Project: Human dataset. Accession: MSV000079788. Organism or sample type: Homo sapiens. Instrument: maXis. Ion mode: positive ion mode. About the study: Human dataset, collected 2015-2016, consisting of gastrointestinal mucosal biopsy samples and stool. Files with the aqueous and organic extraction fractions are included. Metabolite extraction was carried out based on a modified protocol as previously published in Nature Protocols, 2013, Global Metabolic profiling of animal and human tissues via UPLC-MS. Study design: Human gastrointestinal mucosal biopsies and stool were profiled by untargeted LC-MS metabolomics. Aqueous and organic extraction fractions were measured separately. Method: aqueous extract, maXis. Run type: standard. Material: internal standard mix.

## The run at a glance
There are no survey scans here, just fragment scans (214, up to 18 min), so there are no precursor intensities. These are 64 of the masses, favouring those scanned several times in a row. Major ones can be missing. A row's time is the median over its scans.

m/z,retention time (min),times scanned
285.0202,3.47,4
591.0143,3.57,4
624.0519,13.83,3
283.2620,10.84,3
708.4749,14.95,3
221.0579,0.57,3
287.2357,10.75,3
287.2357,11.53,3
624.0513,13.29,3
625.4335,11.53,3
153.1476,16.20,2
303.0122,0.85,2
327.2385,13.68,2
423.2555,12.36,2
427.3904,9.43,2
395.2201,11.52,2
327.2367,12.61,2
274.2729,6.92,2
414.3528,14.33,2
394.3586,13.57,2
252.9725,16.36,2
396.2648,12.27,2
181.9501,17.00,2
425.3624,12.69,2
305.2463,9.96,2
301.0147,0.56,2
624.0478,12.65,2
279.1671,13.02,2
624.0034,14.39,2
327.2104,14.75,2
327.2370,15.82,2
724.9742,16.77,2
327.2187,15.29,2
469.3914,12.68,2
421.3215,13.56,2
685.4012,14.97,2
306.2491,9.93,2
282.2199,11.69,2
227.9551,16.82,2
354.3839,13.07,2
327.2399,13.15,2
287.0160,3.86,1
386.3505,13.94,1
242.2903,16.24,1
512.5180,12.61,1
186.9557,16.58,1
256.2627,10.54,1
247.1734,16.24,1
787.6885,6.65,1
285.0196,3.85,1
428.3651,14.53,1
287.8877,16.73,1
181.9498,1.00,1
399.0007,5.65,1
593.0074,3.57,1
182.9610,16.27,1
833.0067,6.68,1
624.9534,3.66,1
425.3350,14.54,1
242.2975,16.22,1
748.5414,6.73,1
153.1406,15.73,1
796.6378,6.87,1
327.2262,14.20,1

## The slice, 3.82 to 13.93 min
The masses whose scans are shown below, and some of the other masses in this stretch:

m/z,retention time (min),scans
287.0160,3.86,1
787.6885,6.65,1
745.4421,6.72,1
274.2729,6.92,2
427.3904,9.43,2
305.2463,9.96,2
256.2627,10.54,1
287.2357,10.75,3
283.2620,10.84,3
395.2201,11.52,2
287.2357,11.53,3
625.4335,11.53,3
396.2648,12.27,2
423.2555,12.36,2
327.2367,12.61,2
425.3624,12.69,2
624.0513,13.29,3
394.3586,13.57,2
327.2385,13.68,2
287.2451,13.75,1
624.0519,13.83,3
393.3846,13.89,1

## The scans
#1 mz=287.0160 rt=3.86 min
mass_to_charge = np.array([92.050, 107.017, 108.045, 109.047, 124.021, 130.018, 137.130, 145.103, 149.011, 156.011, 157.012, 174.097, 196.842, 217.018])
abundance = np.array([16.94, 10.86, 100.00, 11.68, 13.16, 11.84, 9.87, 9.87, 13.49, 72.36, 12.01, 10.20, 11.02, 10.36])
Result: Small ions: 108.045 C6H6NO+.

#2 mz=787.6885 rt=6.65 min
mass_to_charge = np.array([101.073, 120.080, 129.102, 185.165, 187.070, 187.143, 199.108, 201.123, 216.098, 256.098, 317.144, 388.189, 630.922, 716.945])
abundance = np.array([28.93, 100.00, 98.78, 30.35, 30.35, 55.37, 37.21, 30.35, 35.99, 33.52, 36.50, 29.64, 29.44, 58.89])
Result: Small ions: 120.080 C8H10N+.

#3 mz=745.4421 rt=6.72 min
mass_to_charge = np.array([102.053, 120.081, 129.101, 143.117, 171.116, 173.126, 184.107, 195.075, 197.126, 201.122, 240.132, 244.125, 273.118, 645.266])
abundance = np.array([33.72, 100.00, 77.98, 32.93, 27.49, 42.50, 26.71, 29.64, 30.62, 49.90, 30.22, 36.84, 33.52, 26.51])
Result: Small ions: 120.081 C8H10N+, 102.053 C4H8NO2+.

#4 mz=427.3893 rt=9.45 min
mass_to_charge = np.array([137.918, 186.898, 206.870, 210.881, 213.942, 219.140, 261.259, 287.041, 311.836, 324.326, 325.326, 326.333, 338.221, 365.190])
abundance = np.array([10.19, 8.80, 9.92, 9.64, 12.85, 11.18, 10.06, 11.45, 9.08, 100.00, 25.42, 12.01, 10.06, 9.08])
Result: Ion formula probably C25H51N2O3+.

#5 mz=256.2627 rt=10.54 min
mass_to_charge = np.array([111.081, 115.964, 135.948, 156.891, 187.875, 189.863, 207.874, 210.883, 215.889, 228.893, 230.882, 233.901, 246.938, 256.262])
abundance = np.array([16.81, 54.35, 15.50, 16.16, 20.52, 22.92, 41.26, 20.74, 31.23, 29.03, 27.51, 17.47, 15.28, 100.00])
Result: Ion formula probably C16H34NO+. A better scan would help confirm this. Some main peaks are unassigned, so the spectrum may be mixed.

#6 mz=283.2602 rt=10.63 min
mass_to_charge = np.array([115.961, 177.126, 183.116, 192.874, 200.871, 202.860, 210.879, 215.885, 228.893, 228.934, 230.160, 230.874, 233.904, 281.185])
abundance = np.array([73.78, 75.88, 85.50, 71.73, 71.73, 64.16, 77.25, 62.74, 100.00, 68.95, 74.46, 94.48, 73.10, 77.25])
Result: Ion formula probably C18H35O2+. A better scan would help confirm this. Some main peaks are unassigned, so the spectrum may be mixed.

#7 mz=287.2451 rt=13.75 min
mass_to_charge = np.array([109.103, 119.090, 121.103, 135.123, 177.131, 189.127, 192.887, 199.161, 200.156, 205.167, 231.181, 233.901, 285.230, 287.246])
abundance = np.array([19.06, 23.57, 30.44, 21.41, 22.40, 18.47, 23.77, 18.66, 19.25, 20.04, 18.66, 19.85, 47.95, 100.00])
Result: Losses from the precursor: C4H8 to 231.181.

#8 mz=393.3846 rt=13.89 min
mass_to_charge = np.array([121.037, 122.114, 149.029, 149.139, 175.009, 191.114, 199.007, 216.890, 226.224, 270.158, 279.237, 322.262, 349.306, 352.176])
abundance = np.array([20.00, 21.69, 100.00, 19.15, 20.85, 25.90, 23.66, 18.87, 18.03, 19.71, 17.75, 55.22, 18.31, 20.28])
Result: Small ions: 149.139 C5H17N4O+.

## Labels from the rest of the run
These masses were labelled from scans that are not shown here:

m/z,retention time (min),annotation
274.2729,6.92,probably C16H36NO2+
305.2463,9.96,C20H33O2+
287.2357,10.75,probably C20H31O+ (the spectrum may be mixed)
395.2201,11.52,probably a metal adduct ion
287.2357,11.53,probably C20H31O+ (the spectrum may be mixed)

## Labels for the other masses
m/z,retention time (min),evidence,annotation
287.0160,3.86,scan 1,not assigned
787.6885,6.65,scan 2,not assigned
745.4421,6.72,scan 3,not assigned
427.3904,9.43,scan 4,tentatively C25H51N2O3+
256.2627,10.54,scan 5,tentatively C16H34NO+ (the spectrum may be mixed)
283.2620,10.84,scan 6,tentatively C18H35O2+ (the spectrum may be mixed)
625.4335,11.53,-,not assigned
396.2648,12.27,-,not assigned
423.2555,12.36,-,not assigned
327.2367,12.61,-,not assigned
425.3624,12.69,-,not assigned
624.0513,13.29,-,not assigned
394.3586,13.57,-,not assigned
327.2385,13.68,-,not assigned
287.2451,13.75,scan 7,not assigned
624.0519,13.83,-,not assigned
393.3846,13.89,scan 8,not assigned